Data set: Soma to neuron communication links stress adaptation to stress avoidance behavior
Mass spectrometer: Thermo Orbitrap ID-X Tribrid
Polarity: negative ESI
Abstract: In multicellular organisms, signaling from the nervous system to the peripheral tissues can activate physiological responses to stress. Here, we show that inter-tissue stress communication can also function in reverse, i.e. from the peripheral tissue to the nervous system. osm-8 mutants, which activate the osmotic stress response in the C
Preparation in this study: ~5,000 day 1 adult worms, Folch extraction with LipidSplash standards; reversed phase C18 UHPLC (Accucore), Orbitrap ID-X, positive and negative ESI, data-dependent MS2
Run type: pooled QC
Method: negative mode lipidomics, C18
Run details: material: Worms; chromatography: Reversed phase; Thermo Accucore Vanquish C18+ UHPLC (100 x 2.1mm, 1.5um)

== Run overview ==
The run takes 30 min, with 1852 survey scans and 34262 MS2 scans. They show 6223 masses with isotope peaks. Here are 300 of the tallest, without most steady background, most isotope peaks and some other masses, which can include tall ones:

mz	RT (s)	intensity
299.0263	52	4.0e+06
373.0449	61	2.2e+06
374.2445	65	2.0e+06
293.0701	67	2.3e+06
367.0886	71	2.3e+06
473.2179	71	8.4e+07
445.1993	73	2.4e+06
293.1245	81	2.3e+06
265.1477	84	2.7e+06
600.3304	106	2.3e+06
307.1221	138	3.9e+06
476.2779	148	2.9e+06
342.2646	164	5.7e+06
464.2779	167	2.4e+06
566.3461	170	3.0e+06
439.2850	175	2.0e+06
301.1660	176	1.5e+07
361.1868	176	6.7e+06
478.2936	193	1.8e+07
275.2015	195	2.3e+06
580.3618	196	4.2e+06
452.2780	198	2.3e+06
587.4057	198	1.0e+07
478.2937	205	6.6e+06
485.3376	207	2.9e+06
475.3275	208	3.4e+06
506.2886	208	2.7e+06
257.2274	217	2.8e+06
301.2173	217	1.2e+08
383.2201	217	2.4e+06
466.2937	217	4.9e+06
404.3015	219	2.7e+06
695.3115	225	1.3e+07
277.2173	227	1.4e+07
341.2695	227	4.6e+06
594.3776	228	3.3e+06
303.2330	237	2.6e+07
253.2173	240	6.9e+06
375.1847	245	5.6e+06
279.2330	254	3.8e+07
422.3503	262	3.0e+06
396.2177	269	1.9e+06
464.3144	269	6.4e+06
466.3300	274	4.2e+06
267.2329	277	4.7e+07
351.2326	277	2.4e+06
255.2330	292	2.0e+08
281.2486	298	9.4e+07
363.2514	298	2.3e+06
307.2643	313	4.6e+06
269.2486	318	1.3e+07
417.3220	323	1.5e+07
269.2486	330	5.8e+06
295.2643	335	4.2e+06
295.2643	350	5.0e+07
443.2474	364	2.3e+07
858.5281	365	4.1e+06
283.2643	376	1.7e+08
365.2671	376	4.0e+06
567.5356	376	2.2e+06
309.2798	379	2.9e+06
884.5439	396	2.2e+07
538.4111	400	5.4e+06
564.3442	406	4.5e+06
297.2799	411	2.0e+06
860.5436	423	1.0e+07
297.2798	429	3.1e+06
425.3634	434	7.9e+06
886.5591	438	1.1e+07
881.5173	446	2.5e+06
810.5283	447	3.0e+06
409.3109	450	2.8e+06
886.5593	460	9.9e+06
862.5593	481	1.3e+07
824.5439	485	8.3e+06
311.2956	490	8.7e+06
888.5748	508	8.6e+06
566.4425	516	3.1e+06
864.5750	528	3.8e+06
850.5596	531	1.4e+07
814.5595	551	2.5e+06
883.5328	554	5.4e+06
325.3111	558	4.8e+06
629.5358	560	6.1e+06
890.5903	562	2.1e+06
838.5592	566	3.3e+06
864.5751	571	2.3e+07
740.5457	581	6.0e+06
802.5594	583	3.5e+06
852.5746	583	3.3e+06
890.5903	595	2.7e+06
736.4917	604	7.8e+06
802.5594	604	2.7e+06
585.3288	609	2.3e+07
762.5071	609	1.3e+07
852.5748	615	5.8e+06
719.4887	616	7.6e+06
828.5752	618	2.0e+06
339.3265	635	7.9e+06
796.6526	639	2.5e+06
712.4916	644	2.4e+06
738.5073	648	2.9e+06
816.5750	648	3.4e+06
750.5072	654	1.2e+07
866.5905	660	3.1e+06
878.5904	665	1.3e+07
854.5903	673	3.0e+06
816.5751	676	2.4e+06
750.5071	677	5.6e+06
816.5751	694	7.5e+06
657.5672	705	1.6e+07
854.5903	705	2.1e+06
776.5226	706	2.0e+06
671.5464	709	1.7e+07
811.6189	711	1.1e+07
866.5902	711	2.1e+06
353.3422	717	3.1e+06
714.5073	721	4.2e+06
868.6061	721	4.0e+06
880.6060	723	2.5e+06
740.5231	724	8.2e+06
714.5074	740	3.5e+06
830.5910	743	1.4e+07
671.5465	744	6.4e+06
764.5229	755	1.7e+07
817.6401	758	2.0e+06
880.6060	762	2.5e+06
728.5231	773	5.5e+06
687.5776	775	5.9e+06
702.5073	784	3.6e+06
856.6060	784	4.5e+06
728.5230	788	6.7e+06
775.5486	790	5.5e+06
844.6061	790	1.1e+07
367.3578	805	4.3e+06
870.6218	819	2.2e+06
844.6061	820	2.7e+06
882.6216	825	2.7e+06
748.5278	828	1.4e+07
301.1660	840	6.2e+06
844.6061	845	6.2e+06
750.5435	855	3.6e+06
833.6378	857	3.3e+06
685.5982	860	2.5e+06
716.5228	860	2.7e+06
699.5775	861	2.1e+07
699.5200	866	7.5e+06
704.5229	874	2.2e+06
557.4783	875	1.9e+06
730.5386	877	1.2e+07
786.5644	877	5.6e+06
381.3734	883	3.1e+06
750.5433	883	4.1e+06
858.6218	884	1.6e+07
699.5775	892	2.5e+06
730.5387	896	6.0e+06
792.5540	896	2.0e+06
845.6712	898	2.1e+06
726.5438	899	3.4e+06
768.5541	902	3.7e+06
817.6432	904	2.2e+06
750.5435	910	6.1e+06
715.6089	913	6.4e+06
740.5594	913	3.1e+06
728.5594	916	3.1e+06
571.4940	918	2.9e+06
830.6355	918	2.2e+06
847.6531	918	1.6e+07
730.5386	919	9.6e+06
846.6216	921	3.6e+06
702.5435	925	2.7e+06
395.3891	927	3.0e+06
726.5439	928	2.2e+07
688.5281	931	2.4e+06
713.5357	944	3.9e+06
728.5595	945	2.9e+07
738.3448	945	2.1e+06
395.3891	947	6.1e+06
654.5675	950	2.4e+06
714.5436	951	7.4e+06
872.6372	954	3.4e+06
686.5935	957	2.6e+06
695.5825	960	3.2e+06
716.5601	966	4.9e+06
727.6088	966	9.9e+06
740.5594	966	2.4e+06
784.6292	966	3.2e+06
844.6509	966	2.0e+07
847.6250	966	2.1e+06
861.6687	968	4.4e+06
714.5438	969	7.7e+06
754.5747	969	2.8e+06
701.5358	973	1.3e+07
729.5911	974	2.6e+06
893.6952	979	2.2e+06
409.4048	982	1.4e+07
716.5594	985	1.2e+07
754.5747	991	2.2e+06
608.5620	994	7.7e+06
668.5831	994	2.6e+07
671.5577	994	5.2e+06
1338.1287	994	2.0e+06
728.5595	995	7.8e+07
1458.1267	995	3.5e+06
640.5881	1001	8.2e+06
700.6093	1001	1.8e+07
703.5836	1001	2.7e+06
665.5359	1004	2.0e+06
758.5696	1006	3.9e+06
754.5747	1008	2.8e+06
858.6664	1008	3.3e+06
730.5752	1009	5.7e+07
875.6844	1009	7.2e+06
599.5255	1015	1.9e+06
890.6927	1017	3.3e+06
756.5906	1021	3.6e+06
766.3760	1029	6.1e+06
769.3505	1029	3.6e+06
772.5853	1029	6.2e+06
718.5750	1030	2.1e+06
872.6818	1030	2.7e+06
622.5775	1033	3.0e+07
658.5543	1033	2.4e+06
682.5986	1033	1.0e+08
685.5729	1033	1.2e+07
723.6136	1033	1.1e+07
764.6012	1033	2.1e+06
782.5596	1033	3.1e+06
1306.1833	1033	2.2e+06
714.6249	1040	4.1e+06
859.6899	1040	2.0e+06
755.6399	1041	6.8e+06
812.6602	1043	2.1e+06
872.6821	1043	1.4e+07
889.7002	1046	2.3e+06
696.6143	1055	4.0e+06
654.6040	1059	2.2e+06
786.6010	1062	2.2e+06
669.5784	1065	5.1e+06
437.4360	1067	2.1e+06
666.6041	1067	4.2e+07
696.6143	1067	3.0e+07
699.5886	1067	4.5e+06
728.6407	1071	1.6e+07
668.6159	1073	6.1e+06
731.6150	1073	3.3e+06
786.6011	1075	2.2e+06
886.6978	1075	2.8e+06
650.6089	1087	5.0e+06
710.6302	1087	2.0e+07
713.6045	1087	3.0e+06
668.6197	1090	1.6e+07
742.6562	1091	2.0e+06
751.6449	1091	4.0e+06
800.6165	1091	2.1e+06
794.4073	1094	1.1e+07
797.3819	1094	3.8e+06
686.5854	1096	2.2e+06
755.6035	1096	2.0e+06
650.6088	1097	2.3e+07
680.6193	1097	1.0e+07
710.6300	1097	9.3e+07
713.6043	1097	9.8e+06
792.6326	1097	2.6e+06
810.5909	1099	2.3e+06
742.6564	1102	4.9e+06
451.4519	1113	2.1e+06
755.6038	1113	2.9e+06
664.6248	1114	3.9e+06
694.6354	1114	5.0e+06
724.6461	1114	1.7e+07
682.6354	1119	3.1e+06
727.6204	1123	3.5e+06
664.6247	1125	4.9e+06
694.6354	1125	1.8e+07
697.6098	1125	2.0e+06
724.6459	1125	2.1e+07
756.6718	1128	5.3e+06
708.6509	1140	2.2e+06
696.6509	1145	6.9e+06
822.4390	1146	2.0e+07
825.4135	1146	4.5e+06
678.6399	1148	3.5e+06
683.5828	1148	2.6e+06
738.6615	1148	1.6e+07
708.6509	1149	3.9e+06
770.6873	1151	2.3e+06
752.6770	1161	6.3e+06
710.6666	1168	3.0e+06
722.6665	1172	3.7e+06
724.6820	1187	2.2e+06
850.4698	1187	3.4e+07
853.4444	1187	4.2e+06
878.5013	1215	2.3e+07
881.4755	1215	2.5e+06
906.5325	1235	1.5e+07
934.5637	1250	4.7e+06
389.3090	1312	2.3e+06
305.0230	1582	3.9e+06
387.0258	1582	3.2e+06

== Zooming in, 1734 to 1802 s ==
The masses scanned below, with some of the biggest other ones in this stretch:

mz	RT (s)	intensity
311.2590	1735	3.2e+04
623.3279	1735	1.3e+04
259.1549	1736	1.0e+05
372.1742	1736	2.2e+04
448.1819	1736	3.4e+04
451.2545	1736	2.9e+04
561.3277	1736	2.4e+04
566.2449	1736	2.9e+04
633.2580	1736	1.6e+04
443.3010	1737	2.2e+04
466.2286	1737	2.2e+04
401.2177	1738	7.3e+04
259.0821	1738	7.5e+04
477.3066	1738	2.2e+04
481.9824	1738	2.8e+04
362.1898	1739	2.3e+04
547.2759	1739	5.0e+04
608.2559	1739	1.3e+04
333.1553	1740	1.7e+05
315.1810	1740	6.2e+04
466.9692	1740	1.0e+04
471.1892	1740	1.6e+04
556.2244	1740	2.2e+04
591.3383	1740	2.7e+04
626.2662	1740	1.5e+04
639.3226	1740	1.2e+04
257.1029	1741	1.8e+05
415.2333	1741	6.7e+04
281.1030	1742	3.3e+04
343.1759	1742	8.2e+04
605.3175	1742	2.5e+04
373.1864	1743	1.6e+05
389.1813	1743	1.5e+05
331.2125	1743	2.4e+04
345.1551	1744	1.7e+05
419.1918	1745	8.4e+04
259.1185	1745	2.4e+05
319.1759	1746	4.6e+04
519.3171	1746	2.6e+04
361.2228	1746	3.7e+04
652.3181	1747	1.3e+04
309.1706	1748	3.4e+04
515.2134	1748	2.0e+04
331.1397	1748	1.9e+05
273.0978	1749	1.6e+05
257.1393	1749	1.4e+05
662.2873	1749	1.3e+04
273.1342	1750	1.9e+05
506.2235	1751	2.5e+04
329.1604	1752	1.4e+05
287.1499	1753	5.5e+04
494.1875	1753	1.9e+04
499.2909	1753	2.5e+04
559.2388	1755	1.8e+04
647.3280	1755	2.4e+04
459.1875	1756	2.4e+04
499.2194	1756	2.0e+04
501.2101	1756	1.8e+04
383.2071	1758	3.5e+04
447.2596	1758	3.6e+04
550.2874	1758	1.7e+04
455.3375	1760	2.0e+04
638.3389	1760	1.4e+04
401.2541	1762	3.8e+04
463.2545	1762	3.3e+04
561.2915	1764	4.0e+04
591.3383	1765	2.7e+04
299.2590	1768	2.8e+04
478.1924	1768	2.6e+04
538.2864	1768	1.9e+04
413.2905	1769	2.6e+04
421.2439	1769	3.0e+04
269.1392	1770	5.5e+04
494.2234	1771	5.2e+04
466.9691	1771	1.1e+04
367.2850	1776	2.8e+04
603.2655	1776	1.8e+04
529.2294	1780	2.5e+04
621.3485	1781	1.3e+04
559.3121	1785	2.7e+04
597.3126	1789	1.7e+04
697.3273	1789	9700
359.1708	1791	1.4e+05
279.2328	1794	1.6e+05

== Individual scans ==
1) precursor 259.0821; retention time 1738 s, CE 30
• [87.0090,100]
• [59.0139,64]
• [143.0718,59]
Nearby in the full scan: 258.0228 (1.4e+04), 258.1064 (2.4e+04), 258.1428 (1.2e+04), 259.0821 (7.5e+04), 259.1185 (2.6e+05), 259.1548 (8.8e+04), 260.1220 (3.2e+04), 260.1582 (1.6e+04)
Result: The ion is C11H15O7-. Confidence 0.99.
Fragment ions: 59.0139: C2H3O2-; 87.0090: C3H3O3- (C8H12O4 lost); 143.0718: C7H11O3- (C4H4O4 lost)

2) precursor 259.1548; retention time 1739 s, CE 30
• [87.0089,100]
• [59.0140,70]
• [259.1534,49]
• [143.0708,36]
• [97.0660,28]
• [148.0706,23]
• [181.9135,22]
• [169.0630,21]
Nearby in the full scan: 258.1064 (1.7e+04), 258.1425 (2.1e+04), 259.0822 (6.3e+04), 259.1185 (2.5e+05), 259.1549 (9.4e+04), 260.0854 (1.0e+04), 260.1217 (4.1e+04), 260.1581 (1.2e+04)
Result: The ion is C13H23O5-. Confidence 0.99.
Fragment ions: 59.0140: C2H3O2-; 87.0089: C3H3O3- (C10H20O2 lost); 97.0660: C6H9O- (C7H14O4 lost); 143.0708: C7H11O3- (C6H12O2 lost); 259.1534: C13H23O5- (precursor)

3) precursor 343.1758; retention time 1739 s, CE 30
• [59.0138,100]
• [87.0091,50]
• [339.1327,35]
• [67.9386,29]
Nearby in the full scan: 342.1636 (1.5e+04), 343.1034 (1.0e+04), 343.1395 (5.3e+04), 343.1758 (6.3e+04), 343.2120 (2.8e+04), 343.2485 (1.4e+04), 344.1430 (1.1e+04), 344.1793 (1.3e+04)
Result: The ion is C17H27O7-. Confidence 0.95.
Fragment ions: 59.0138: C2H3O2-; 87.0091: C3H3O3-

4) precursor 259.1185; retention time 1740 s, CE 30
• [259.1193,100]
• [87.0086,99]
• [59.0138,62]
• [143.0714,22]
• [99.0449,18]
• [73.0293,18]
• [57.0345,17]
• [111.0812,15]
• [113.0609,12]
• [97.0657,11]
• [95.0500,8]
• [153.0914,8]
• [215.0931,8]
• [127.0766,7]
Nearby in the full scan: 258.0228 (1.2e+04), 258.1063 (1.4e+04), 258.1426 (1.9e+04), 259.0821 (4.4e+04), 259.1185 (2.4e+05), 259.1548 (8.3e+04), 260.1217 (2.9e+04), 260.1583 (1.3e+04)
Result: The ion is C12H19O6-. Confidence 1.00.
Fragment ions: 57.0345: C3H5O-; 59.0138: C2H3O2-; 73.0293: C3H5O2- (C9H14O4 lost); 87.0086: C3H3O3- (C9H16O3 lost); 95.0500: C6H7O- (C6H12O5 lost); 97.0657: C6H9O- (C6H10O5 lost); 99.0449: C5H7O2- (C7H12O4 lost); 111.0812: C7H11O- (C5H8O5 lost); 113.0609: C6H9O2- (C6H10O4 lost); 127.0766: C7H11O2- (C5H8O4 lost); 143.0714: C7H11O3- (C5H8O3 lost); 153.0914: C9H13O2- (C3H6O4 lost); 215.0931: C10H15O5- (C2H4O lost); 259.1193: C12H19O6- (precursor)

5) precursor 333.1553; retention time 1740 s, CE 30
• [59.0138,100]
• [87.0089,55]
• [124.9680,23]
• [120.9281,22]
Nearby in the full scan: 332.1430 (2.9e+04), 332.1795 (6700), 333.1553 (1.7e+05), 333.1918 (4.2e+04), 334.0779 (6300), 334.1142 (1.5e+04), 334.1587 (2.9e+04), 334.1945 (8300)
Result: The ion is C15H25O8-. Confidence 0.93.
Fragment ions: 59.0138: C2H3O2-; 87.0089: C3H3O3-

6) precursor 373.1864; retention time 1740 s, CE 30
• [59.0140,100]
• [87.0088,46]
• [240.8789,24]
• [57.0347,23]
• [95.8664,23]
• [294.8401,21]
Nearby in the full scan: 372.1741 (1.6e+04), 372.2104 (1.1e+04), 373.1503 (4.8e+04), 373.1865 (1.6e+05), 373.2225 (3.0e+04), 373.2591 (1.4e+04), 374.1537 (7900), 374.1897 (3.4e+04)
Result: The ion is C18H29O8-. Confidence 0.98.
Fragment ions: 57.0347: C3H5O-; 59.0140: C2H3O2-; 87.0088: C3H3O3-

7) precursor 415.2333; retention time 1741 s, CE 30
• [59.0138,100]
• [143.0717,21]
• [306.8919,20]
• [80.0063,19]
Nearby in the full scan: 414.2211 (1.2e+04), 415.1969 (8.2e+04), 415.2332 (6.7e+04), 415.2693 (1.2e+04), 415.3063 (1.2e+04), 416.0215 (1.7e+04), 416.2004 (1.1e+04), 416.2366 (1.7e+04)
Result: The ion is C21H35O8-. Confidence 0.91.
Fragment ions: 59.0138: C2H3O2-; 143.0717: C7H11O3-

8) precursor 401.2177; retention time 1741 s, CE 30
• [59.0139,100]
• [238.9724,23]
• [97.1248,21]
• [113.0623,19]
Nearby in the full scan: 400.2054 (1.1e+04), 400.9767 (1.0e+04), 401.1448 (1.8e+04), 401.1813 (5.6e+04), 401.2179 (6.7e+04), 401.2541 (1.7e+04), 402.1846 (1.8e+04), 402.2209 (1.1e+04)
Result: The ion is C20H33O8-. Confidence 0.93.
Fragment ions: 59.0139: C2H3O2-

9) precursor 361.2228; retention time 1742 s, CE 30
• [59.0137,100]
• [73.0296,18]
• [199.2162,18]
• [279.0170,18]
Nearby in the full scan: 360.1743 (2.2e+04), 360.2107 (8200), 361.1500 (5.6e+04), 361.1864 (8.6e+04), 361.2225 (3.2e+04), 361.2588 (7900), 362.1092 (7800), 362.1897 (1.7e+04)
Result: The ion is C18H33O7-. Confidence 0.98.
Fragment ions: 59.0137: C2H3O2-; 73.0296: C3H5O2-

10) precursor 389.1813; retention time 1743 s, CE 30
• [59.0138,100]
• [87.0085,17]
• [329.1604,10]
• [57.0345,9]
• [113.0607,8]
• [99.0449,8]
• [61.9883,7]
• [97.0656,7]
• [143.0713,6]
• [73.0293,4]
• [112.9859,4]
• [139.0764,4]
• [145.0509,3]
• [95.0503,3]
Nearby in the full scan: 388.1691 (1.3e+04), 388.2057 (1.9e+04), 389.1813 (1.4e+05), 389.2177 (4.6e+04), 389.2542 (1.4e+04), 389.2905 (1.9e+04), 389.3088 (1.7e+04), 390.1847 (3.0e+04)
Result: The ion is C18H29O9-. Confidence 1.00.
Fragment ions: 57.0345: C3H5O-; 59.0138: C2H3O2-; 73.0293: C3H5O2-; 87.0085: C3H3O3-; 97.0656: C6H9O-; 99.0449: C5H7O2-; 113.0607: C6H9O2-; 139.0764: C8H11O2-; 143.0713: C7H11O3-; 329.1604: C16H25O7- (C2H4O2 lost)

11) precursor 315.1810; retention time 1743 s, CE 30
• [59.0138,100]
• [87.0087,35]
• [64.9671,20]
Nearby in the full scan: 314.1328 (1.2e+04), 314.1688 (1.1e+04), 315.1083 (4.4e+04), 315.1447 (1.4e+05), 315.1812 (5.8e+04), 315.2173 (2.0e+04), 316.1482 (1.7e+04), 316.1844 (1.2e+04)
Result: The ion is C16H27O6-. Confidence 0.98.
Fragment ions: 59.0138: C2H3O2-; 87.0087: C3H3O3-

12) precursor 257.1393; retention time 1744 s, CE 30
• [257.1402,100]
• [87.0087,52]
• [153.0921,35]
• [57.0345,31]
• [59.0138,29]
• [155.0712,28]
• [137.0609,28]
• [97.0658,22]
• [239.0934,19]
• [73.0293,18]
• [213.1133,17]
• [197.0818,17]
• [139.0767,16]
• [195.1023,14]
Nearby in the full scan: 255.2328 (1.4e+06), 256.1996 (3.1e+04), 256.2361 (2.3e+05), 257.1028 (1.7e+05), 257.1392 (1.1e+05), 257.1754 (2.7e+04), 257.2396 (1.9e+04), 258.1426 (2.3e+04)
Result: The ion is C13H21O5-. Confidence 0.94.
Fragment ions: 57.0345: C3H5O-; 59.0138: C2H3O2- (C11H18O3 lost); 73.0293: C3H5O2- (C10H16O3 lost); 87.0087: C3H3O3- (C10H18O2 lost); 97.0658: C6H9O- (C7H12O4 lost); 137.0609: C8H9O2- (C5H12O3 lost); 139.0767: C8H11O2- (C5H10O3 lost); 153.0921: C9H13O2- (C4H8O3 lost); 155.0712: C8H11O3- (C5H10O2 lost); 195.1023: C11H15O3- (C2H6O2 lost); 197.0818: C10H13O4- (C3H8O lost); 213.1133: C11H17O4- (C2H4O lost); 257.1402: C13H21O5- (precursor)

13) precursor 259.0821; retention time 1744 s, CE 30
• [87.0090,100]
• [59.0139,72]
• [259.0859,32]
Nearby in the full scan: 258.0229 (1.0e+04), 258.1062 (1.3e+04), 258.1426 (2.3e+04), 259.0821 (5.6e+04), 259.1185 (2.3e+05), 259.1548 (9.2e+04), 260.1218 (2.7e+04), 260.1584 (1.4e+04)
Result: The ion is C11H15O7-. Confidence 0.99.
Fragment ions: 59.0139: C2H3O2-; 87.0090: C3H3O3- (C8H12O4 lost)

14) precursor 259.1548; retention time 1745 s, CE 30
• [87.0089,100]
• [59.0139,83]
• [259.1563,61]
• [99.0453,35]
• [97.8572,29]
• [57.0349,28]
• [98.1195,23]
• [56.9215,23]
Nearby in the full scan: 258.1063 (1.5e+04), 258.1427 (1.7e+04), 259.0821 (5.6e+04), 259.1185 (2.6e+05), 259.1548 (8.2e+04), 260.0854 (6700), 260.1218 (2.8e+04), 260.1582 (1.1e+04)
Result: The ion is C13H23O5-. Confidence 0.96.
Fragment ions: 57.0349: C3H5O-; 59.0139: C2H3O2-; 87.0089: C3H3O3- (C10H20O2 lost); 99.0453: C5H7O2- (C8H16O3 lost); 259.1563: C13H23O5- (precursor)

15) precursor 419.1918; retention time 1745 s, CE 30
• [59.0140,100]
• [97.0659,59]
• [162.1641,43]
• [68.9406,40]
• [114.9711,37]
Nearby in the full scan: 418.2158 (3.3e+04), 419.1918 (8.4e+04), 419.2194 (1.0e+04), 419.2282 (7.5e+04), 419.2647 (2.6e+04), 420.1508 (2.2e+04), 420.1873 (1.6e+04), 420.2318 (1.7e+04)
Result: Tentative composition C19H31O10-. Confidence 0.72. The spectrum may be mixed.
Fragment ions: 59.0140: C2H3O2-; 97.0659: C6H9O-

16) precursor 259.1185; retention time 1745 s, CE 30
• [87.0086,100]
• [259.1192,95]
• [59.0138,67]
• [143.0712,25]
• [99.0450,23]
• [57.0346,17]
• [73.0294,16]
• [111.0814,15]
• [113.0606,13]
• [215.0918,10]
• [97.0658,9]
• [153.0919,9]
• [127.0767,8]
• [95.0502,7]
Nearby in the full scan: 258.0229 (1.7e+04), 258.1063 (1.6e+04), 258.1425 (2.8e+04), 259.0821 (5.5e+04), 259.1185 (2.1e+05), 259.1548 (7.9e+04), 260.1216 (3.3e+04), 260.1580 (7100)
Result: The ion is C12H19O6-. Confidence 0.99.
Fragment ions: 57.0346: C3H5O-; 59.0138: C2H3O2-; 73.0294: C3H5O2- (C9H14O4 lost); 87.0086: C3H3O3- (C9H16O3 lost); 95.0502: C6H7O- (C6H12O5 lost); 97.0658: C6H9O- (C6H10O5 lost); 99.0450: C5H7O2- (C7H12O4 lost); 111.0814: C7H11O- (C5H8O5 lost); 113.0606: C6H9O2- (C6H10O4 lost); 127.0767: C7H11O2- (C5H8O4 lost); 143.0712: C7H11O3- (C5H8O3 lost); 153.0919: C9H13O2- (C3H6O4 lost); 215.0918: C10H15O5- (C2H4O lost); 259.1192: C12H19O6- (precursor)

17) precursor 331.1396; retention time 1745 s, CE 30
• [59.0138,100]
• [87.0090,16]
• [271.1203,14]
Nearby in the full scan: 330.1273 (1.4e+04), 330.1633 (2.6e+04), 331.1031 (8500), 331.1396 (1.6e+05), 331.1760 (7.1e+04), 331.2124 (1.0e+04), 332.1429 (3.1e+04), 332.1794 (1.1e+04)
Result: The ion is C15H23O8-. Confidence 0.99.
Fragment ions: 59.0138: C2H3O2-; 87.0090: C3H3O3-

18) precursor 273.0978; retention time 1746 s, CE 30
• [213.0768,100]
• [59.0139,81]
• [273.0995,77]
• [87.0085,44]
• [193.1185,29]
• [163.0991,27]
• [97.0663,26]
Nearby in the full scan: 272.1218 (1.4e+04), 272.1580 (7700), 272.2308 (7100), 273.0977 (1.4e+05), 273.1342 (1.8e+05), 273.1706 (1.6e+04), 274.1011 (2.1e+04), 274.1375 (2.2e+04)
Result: The ion is C12H17O7-. Confidence 0.99.
Fragment ions: 59.0139: C2H3O2-; 87.0085: C3H3O3- (C9H14O4 lost); 97.0663: C6H9O- (C6H8O6 lost); 213.0768: C10H13O5- (C2H4O2 lost); 273.0995: C12H17O7- (precursor)

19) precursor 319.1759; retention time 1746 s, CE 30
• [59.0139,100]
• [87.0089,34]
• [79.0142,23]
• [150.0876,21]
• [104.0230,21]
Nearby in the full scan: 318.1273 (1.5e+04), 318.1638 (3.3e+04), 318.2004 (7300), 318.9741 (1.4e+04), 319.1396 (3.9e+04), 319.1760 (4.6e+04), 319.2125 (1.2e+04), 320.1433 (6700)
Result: The ion is C15H27O7-. Confidence 0.93.
Fragment ions: 59.0139: C2H3O2-; 87.0089: C3H3O3-

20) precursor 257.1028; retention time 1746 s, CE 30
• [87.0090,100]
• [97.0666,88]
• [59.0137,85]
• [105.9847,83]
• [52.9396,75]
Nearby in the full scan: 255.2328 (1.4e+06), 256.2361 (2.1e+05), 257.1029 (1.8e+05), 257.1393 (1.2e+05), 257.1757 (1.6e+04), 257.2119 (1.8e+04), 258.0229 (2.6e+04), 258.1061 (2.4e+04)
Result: The ion is C12H17O6-. Confidence 0.97.
Fragment ions: 59.0137: C2H3O2- (C10H14O4 lost); 87.0090: C3H3O3- (C9H14O3 lost); 97.0666: C6H9O- (C6H8O5 lost)

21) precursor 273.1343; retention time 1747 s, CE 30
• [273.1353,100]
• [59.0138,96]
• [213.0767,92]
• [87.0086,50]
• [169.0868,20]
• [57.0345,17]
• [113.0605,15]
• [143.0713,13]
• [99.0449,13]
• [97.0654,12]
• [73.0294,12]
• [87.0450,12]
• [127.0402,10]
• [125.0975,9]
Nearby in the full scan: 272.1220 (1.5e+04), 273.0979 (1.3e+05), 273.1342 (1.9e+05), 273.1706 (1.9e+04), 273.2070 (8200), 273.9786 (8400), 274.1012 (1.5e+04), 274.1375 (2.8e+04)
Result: The ion is C13H21O6-. Confidence 1.00.
Fragment ions: 57.0345: C3H5O-; 59.0138: C2H3O2-; 73.0294: C3H5O2-; 87.0086: C3H3O3- (C10H18O3 lost); 87.0450: C4H7O2- (C9H14O4 lost); 97.0654: C6H9O- (C7H12O5 lost); 99.0449: C5H7O2- (C8H14O4 lost); 113.0605: C6H9O2- (C7H12O4 lost); 125.0975: C8H13O- (C5H8O5 lost); 127.0402: C6H7O3- (C7H14O3 lost); 143.0713: C7H11O3- (C6H10O3 lost); 169.0868: C9H13O3- (C4H8O3 lost); 213.0767: C10H13O5- (C3H8O lost); 273.1353: C13H21O6- (precursor)

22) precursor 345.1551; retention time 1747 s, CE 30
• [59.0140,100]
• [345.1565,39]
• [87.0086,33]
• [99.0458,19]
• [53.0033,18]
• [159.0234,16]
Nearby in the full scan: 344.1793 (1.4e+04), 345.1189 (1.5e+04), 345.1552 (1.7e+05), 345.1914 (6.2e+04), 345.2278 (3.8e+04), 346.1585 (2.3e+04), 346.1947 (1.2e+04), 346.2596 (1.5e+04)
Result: The ion is C16H25O8-. Confidence 0.97.
Fragment ions: 53.0033: C3HO-; 59.0140: C2H3O2-; 87.0086: C3H3O3-; 99.0458: C5H7O2-; 345.1565: C16H25O8- (precursor)

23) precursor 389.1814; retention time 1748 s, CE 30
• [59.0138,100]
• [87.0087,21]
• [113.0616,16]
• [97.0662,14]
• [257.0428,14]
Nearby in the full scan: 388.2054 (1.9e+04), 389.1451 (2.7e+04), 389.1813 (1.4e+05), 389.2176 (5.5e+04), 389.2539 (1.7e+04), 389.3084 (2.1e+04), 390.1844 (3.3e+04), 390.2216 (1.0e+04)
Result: The ion is C18H29O9-. Confidence 0.98.
Fragment ions: 59.0138: C2H3O2-; 87.0087: C3H3O3-; 97.0662: C6H9O-; 113.0616: C6H9O2-

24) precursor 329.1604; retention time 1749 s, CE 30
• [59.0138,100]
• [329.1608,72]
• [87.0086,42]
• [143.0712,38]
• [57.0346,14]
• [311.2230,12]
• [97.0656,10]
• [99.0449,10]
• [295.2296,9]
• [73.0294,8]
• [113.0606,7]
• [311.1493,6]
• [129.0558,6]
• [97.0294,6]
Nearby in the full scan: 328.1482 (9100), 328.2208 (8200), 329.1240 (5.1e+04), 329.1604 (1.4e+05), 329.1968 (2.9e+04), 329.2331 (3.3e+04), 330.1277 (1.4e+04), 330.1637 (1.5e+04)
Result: The ion is C16H25O7-. Confidence 0.98.
Fragment ions: 57.0346: C3H5O-; 59.0138: C2H3O2-; 73.0294: C3H5O2-; 87.0086: C3H3O3-; 97.0294: C5H5O2-; 97.0656: C6H9O-; 99.0449: C5H7O2-; 113.0606: C6H9O2-; 129.0558: C6H9O3-; 143.0712: C7H11O3- (C9H14O4 lost); 311.1493: C16H23O6- (H2O lost); 329.1608: C16H25O7- (precursor)

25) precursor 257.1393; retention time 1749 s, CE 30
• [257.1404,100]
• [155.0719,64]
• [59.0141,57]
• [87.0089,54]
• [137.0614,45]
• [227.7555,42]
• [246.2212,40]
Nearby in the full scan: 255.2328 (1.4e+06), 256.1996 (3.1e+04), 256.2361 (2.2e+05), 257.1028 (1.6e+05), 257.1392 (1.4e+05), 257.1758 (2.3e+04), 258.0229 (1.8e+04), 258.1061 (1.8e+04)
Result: The ion is C13H21O5-. Confidence 0.99.
Fragment ions: 59.0141: C2H3O2- (C11H18O3 lost); 87.0089: C3H3O3- (C10H18O2 lost); 137.0614: C8H9O2- (C5H12O3 lost); 155.0719: C8H11O3- (C5H10O2 lost); 257.1404: C13H21O5- (precursor)

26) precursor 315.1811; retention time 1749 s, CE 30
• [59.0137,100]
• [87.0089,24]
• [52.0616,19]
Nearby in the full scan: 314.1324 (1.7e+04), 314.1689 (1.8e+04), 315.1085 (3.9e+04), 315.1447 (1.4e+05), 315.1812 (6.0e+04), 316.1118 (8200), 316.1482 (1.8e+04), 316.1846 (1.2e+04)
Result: The ion is C16H27O6-. Confidence 0.98.
Fragment ions: 59.0137: C2H3O2-; 87.0089: C3H3O3-

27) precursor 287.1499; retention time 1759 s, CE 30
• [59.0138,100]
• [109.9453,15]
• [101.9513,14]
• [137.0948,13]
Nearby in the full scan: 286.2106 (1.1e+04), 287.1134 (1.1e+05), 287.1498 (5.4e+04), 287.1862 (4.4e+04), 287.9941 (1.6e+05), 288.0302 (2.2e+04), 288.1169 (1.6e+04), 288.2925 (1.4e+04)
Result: The ion is C14H23O6-. Confidence 0.91.
Fragment ions: 59.0138: C2H3O2-

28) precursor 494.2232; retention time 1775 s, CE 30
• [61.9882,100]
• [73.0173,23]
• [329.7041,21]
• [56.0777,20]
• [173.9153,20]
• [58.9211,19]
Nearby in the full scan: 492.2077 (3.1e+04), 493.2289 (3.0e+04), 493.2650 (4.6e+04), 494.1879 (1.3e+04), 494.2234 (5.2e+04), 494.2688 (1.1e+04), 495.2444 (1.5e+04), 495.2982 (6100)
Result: Formula candidates: C21H36NO12-, score 0.42.

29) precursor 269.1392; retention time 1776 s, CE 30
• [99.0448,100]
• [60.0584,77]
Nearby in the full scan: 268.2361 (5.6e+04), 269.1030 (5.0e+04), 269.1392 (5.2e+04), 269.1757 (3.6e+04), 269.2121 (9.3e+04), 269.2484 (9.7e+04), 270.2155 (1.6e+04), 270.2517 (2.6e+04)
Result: The ion is C14H21O5-. Another ion of the same compound would help confirm this. Confidence 0.96.
Fragment ions: 99.0448: C5H7O2- (C9H14O3 lost)

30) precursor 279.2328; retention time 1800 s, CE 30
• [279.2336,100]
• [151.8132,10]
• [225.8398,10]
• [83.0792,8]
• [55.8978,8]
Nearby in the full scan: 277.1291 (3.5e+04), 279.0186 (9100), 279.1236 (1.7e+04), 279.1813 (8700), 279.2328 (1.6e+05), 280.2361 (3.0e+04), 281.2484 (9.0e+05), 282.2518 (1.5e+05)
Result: The ion is C18H31O2-. A better scan would help confirm this.

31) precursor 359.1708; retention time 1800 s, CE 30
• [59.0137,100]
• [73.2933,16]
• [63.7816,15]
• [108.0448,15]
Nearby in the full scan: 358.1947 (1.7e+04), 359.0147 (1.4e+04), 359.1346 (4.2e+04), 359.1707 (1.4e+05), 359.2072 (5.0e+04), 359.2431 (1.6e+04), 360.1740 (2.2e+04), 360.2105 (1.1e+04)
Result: Tentative composition C17H27O8-. A better scan would help confirm this. Confidence 0.88.
Fragment ions: 59.0137: C2H3O2-

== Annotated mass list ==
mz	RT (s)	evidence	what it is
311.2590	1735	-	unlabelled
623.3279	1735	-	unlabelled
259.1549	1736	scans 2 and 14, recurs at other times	C13H23O5- (perhaps background, or a peak's tail)
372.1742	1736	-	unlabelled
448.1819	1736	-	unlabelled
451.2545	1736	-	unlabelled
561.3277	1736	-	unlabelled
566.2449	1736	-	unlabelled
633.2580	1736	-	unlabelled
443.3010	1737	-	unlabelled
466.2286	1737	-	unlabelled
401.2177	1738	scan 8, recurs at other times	C20H33O8- (perhaps background, or a peak's tail)
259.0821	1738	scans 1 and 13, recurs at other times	C11H15O7- (perhaps background, or a peak's tail)
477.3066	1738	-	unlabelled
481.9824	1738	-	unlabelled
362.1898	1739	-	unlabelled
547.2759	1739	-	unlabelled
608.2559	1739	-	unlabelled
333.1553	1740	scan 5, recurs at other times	C15H25O8- (perhaps background, or a peak's tail)
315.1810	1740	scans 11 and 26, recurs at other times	C16H27O6- (perhaps background, or a peak's tail)
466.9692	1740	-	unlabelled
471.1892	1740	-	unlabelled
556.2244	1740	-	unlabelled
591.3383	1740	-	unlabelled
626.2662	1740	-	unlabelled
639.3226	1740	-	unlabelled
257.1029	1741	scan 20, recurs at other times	C12H17O6- (perhaps background, or a peak's tail)
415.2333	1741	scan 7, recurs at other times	C21H35O8- (perhaps background, or a peak's tail)
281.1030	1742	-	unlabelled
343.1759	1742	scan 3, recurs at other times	C17H27O7- (perhaps background, or a peak's tail)
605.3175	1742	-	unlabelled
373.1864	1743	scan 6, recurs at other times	C18H29O8- (perhaps background, or a peak's tail)
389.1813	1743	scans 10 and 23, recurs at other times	C18H29O9- (perhaps background, or a peak's tail)
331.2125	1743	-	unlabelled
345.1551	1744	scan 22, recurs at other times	C16H25O8- (perhaps background, or a peak's tail)
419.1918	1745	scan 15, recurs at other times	tentatively C19H31O10- (the spectrum may be mixed) (perhaps background, or a peak's tail)
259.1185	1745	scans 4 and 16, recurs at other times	C12H19O6- (perhaps background, or a peak's tail)
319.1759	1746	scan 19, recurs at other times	C15H27O7- (perhaps background, or a peak's tail)
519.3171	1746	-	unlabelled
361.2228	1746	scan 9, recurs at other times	C18H33O7- (perhaps background, or a peak's tail)
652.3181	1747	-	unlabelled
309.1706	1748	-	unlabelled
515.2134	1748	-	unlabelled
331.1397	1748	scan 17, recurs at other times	C15H23O8- (perhaps background, or a peak's tail)
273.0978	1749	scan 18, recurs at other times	C12H17O7- (perhaps background, or a peak's tail)
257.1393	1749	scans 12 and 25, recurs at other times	C13H21O5- (perhaps background, or a peak's tail)
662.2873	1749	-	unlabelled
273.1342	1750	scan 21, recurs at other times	C13H21O6- (perhaps background, or a peak's tail)
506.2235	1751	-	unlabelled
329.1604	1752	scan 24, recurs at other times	C16H25O7- (perhaps background, or a peak's tail)
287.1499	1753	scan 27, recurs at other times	C14H23O6- (perhaps background, or a peak's tail)
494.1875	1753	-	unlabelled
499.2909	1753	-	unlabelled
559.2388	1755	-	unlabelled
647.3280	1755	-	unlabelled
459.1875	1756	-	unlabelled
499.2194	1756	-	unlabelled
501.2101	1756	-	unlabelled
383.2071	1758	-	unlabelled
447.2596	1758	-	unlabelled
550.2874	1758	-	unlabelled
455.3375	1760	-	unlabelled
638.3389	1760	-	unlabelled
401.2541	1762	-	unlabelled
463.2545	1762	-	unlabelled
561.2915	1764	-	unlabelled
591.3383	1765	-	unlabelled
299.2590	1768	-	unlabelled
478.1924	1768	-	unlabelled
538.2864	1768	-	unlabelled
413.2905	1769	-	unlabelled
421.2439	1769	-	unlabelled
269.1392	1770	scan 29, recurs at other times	probably C14H21O5- (perhaps background, or a peak's tail)
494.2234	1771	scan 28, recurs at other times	unlabelled (perhaps background, or a peak's tail)
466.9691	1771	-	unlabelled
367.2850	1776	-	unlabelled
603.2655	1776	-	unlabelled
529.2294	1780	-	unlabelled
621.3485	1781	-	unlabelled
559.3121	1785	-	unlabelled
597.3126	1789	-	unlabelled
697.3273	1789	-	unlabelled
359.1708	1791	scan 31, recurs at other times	tentatively C17H27O8- (perhaps background, or a peak's tail)
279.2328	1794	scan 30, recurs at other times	probably C18H31O2- (perhaps background, or a peak's tail)